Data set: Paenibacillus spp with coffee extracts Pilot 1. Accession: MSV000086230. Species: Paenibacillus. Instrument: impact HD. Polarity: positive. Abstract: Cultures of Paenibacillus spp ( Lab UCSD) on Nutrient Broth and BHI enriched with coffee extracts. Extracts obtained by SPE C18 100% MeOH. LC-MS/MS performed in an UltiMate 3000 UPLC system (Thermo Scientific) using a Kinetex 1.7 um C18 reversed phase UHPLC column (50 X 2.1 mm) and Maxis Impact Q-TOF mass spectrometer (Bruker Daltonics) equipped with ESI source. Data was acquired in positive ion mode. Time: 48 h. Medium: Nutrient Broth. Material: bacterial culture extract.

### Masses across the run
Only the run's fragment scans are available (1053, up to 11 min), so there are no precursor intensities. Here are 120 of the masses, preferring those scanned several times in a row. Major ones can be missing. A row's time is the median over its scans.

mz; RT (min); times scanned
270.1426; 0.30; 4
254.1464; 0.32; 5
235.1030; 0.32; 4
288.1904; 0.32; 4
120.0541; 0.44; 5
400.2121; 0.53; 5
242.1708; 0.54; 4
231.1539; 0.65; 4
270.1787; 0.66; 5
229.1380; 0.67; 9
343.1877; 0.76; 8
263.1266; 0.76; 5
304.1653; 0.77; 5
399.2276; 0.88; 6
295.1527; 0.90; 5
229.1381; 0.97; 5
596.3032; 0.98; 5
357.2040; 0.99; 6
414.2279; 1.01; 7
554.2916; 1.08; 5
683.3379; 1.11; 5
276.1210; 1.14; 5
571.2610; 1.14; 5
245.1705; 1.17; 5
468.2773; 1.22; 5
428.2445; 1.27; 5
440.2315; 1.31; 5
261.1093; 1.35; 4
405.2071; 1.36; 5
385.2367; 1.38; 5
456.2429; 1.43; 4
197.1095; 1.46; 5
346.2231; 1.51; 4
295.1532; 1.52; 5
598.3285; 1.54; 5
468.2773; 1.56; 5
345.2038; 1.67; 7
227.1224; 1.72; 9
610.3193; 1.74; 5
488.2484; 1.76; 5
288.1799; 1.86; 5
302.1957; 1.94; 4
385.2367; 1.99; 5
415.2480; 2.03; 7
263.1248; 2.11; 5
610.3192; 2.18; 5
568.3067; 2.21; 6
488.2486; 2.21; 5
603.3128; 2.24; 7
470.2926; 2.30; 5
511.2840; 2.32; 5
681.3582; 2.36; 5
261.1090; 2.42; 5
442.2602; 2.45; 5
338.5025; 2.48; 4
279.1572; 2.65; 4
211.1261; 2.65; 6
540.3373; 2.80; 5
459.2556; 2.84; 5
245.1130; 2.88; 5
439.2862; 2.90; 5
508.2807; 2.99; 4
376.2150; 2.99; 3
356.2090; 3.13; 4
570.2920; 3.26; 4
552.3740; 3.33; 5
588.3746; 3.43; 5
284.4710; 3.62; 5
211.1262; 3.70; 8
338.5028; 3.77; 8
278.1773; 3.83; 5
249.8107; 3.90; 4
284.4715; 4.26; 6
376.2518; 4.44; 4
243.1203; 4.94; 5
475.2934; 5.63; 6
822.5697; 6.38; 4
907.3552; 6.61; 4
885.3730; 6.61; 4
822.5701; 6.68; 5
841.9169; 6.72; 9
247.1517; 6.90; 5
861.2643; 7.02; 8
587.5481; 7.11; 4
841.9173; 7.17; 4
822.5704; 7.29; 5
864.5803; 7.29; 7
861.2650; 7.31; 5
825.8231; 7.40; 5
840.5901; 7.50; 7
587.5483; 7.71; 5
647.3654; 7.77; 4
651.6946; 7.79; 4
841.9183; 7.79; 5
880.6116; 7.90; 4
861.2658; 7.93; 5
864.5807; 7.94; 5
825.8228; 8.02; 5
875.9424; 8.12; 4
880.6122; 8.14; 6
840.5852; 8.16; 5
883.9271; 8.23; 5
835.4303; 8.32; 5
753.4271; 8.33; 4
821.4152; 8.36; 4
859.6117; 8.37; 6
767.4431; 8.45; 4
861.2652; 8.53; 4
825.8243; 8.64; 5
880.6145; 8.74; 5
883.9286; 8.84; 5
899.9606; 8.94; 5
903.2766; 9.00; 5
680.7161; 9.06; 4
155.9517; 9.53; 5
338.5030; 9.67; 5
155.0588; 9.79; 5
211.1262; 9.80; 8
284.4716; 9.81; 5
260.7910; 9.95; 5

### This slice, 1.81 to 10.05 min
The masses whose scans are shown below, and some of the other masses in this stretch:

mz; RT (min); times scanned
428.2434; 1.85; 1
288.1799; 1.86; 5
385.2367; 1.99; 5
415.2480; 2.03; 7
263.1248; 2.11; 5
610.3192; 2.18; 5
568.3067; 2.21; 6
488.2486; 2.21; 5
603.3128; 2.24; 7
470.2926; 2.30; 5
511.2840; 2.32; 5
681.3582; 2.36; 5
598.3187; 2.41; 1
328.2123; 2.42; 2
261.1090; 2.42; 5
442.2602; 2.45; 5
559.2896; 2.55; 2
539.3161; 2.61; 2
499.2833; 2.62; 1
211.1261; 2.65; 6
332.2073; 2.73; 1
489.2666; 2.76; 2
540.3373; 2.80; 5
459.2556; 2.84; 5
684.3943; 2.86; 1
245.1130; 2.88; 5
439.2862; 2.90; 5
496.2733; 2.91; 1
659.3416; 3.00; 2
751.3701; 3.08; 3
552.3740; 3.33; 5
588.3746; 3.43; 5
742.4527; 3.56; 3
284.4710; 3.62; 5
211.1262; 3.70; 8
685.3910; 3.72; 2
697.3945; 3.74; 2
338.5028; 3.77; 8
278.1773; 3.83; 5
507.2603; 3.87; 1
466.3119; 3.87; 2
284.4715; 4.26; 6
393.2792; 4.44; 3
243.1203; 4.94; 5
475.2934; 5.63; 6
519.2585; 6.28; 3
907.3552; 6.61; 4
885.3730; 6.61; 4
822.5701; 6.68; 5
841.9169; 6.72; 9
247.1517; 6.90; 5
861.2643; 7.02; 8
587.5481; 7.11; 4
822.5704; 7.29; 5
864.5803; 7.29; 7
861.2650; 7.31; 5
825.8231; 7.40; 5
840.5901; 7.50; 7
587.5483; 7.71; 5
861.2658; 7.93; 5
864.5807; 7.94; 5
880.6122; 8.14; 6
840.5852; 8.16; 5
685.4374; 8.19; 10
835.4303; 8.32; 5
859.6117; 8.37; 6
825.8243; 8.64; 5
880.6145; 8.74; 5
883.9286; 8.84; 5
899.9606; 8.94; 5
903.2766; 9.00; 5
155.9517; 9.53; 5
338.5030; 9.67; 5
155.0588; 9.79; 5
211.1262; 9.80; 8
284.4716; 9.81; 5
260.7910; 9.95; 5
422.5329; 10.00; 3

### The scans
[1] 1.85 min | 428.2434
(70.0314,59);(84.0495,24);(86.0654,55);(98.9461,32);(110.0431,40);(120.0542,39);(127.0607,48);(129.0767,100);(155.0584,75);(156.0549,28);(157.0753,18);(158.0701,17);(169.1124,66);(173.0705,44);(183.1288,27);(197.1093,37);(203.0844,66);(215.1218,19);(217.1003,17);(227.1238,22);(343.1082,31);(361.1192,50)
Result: Fragments with one fitting formula: 157.0753 C10H9N2+, 156.0549 C9H6N3+.

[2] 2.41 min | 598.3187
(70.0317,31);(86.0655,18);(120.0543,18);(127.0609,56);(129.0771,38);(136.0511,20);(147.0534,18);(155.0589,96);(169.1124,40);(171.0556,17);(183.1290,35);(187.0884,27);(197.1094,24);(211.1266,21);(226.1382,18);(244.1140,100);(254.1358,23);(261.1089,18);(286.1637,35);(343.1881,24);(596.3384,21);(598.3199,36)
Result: Not annotated.

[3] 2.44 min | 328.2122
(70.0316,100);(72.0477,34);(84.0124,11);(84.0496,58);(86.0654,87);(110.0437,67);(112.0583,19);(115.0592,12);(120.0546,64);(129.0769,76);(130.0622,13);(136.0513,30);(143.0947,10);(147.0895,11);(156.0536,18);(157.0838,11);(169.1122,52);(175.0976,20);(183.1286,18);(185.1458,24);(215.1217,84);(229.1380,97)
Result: Unassigned.

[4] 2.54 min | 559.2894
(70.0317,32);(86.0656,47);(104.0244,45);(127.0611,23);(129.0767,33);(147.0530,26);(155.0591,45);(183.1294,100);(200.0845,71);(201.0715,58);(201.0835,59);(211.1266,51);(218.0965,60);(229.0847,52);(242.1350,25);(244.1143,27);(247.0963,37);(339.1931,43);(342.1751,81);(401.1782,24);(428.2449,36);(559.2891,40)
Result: No annotation.

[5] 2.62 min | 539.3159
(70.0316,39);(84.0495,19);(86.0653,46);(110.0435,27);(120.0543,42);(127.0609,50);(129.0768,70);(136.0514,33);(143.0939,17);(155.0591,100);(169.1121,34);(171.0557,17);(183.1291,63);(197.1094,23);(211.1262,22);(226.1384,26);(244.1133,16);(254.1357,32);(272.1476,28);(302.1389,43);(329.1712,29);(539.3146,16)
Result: Unknown.

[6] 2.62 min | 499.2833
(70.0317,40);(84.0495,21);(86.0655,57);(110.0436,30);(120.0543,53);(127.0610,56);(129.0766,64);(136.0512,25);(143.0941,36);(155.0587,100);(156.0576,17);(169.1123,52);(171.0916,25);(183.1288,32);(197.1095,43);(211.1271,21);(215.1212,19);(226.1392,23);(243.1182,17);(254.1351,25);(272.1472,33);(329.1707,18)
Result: Fragments with one fitting formula: 171.0916 C11H11N2+.

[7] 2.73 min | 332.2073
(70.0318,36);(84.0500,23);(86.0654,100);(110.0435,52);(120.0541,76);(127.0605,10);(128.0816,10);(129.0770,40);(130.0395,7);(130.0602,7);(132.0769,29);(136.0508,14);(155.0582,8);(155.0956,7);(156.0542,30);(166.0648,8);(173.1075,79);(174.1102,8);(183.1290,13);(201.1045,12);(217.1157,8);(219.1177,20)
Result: Fragments with one fitting formula: 173.1075 C11H13N2+, 130.0395 C7H4N3+, 128.0816 C5H10N3O+.

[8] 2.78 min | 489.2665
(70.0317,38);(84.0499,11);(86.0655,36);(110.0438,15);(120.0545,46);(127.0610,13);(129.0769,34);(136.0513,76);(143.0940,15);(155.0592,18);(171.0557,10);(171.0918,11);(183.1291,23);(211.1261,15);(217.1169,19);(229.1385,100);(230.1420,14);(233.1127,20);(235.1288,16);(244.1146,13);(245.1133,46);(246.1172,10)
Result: Fragments with one fitting formula: 171.0918 C11H11N2+.

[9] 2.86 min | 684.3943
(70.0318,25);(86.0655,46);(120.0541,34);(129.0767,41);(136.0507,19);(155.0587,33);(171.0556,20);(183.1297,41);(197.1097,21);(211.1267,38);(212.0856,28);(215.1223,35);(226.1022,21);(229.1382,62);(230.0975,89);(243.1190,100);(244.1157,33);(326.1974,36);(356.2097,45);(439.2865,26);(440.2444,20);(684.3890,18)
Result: No confident match or formula.

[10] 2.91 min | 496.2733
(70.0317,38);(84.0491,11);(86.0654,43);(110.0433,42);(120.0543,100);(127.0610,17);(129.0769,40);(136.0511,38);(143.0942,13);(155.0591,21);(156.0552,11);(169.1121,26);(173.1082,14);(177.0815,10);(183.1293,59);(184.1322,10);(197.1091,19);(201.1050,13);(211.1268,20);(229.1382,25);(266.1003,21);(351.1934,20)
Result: Fragments with one fitting formula: 156.0552 C9H6N3+.

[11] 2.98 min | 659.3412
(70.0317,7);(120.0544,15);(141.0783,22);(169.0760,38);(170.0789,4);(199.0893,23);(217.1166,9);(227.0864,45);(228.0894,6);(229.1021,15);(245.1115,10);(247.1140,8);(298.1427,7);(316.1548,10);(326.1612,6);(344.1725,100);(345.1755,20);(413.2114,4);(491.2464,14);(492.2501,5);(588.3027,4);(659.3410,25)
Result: Best ion formula, uncertain: C32H47N6O9+. The call may need more than this one scan. Confidence 0.61.
Peak formulas, by exact mass:
- 169.0760 = C11H9N2+
- 245.1115 = C8H15N5O4+•
- 247.1140 = C7H15N6O4+
- 298.1427 = C18H20NO3+
- 344.1725 = C17H22N5O3+
- 491.2464 = C19H35N6O9+
- 659.3410 = C32H47N6O9+ (precursor)
Possible structures for C32H46N6O9 [M+H]+ (probability):
- CC(N)C(=O)N1CCCC1C(=O)NC(Cc1ccccc1)C(=O)N1CCCC1C(=O)NC(CCC(=O)O)C(=O)NC(C(=O)O)C(C)C (in silico), p=0.13
- none of these, p=0.87

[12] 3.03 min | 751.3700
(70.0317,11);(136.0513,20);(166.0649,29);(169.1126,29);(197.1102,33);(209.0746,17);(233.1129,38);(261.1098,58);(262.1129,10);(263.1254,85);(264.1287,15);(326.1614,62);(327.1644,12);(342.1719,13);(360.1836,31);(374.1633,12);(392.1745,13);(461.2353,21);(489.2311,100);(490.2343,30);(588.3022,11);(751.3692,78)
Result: Best ion formula, uncertain: C38H51N6O10+. The call may need more than this one scan. Confidence 0.56.
Peak formulas, by exact mass:
- 166.0649 = C12H8N+
- 233.1129 = C9H17N2O5+
- 261.1098 = C11H13N6O2+
- 263.1254 = C11H15N6O2+
- 342.1719 = C21H20N5+
- 461.2353 = C18H33N6O8+
- 489.2311 = C19H33N6O9+
- 588.3022 = C29H42N5O8+
- 751.3692 = C38H51N6O10+ (precursor)
Possible structures for C38H50N6O10 [M+H]+ (probability):
- CC(C)C(NC(=O)C1CCCN1C(=O)C(N)Cc1ccc(O)cc1)C(=O)NC(CCC(=O)O)C(=O)N1CCCC1C(=O)NC(Cc1ccccc1)C(=O)O, p=0.42
- none of these, p=0.58

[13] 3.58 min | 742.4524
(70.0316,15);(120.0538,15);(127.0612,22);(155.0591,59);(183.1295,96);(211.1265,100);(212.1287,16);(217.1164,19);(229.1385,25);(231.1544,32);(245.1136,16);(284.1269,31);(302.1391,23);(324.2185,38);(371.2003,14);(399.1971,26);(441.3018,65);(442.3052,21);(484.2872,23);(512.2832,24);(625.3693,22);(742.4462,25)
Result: Best ion formula, uncertain: C38H60N7O8+. The call may need more than this one scan. Confidence 0.51.
Peak formulas, by exact mass:
- 127.0612 = C4H7N4O+
- 371.2003 = C26H27O2+
- 484.2872 = C21H38N7O6+
- 512.2832 = C22H38N7O7+
- 625.3693 = C33H49N6O6+
- 742.4462 = C38H60N7O8+ (precursor)
Possible structures for C38H59N7O8 [M+H]+ (probability):
- CCC(C)C(NC(=O)C(NC(=O)C1CCCN1C(=O)C(Cc1ccccc1)NC(=O)C1CCCN1C(=O)CN)C(C)CC)C(=O)NC(C(=O)O)C(C)C, p=0.11
- CCC(C)C(NC(=O)C1CCCN1C(=O)C(Cc1ccccc1)NC(=O)C1CCCN1C(=O)CN)C(=O)NC(CC(C)C)C(=O)NC(C(=O)O)C(C)C, p=0.06
- none of these, p=0.83

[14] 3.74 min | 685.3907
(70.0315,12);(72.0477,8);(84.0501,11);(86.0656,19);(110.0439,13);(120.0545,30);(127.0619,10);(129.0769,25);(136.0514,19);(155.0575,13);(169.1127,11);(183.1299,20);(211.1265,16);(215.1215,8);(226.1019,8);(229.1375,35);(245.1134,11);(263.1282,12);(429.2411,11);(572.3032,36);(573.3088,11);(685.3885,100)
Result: Unassigned.

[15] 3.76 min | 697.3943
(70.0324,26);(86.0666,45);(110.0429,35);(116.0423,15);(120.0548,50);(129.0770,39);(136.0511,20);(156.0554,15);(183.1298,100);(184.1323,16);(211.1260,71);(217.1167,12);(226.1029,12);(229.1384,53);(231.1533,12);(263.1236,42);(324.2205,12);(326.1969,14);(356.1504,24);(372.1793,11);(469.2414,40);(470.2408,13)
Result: Fragments with one fitting formula: 156.0554 C9H6N3+.

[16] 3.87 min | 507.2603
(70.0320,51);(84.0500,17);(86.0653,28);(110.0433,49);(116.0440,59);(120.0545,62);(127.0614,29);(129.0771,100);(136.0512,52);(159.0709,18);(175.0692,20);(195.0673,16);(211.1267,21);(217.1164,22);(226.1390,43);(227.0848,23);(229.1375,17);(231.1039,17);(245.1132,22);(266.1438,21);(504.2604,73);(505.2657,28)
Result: Unknown.

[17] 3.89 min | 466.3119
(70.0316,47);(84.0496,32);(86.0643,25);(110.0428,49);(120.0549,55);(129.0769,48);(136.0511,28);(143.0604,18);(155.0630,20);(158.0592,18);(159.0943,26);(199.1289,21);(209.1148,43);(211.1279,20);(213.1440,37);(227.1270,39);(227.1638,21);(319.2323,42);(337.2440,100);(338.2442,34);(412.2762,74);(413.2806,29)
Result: Fragments with one fitting formula: 143.0604 C9H7N2+.

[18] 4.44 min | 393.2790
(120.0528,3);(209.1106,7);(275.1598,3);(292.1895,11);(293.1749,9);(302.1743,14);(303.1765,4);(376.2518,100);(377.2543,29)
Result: Ranked ion formulas (unconfirmed): C19H41N2O4S+, score 0.60. If C19H41N2O4S+: fragments: 376.2518 C19H38NO4S+, 209.1106 C11H17N2S+. Losses from the precursor: NH3 to 376.2518.

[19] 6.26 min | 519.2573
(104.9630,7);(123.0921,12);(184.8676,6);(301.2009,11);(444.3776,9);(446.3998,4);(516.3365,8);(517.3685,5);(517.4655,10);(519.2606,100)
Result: Best ion formula, uncertain: C27H34F3N4O3+. This scan alone may not settle the call.

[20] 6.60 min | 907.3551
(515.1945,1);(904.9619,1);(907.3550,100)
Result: Best ion formula, uncertain: C42H60NaO20+. This scan alone may not settle the call. Confidence 0.70.

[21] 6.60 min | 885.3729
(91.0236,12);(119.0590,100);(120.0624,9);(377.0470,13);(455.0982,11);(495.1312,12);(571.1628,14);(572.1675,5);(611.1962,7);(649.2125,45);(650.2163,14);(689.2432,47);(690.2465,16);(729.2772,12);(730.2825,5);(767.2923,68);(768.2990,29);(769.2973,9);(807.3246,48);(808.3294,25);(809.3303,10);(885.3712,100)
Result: Best ion formula, uncertain: C42H61O20+. Another ion of the same compound would help confirm this.

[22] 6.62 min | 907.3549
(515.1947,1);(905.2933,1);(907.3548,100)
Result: Best ion formula, uncertain: C42H60NaO20+. This scan alone may not settle the call. Confidence 0.70.

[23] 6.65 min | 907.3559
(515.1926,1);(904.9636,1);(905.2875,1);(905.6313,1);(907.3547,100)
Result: Best ion formula, uncertain: C42H60NaO20+. This scan alone may not settle the call.

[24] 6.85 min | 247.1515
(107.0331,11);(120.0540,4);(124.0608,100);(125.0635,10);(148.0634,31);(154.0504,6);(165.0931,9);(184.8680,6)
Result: Fragments with one fitting formula: 107.0331 C3H7O4+.

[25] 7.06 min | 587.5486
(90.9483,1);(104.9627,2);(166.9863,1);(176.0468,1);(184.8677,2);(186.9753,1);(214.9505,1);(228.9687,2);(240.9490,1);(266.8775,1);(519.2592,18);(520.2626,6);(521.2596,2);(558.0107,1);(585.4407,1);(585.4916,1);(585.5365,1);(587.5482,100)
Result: Reads as inorganic or metal-containing ion. This scan alone may not settle the call. Confidence 0.78.

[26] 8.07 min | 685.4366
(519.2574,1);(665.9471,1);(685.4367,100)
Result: Best ion formula, uncertain: C42H63NaO4P+. Another ion of the same compound would help confirm this.

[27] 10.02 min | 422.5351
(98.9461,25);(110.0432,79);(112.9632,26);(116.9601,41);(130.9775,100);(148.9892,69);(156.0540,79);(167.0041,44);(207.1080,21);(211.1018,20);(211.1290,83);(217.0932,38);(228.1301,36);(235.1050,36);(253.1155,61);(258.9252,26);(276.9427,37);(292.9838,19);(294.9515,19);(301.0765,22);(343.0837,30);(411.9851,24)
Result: Reads as inorganic or metal-containing ion. This scan alone may not settle the call. Confidence 0.73.

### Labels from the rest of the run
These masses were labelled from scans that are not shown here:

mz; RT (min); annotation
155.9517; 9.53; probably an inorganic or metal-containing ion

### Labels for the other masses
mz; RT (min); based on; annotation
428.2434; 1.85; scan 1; unknown
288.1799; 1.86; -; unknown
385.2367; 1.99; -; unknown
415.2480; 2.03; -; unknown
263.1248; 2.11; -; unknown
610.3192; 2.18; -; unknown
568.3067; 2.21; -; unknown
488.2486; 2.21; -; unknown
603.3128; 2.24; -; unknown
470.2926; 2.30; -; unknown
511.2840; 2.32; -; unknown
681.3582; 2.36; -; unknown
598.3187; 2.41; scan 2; unknown
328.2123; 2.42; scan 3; unknown
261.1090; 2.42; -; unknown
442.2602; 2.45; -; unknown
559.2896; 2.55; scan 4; unknown
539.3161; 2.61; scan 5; unknown
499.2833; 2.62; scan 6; unknown
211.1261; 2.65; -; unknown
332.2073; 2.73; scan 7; unknown
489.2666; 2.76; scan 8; unknown
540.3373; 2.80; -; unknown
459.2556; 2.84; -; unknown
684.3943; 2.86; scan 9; unknown
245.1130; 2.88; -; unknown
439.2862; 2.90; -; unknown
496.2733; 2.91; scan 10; unknown
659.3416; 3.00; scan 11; tentatively C32H47N6O9+
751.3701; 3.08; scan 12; tentatively C38H51N6O10+
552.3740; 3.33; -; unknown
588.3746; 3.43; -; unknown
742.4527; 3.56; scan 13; tentatively C38H60N7O8+
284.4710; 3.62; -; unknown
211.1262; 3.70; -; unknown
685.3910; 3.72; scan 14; unknown
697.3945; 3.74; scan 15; unknown
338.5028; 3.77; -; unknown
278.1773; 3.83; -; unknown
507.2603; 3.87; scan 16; unknown
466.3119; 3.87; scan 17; unknown
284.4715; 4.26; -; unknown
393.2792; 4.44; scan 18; unknown
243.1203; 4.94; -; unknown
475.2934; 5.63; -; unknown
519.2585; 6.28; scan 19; tentatively C27H34F3N4O3+
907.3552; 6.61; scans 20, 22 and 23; tentatively C42H60NaO20+
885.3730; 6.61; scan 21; tentatively C42H61O20+
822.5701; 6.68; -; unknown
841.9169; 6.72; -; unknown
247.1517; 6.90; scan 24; unknown
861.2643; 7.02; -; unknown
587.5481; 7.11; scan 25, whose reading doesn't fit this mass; unknown
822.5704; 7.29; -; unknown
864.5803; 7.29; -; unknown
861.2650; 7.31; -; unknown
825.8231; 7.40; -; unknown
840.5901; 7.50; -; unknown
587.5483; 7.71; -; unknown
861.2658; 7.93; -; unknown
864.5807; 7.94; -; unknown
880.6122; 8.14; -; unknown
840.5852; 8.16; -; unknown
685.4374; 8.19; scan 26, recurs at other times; tentatively C42H63NaO4P+ (perhaps background, or a peak's tail)
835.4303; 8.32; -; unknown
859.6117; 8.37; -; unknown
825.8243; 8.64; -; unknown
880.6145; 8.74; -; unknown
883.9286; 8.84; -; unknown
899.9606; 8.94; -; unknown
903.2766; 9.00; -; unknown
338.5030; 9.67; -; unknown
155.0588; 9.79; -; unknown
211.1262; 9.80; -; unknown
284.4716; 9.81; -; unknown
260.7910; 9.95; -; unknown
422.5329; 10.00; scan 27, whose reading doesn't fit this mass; unknown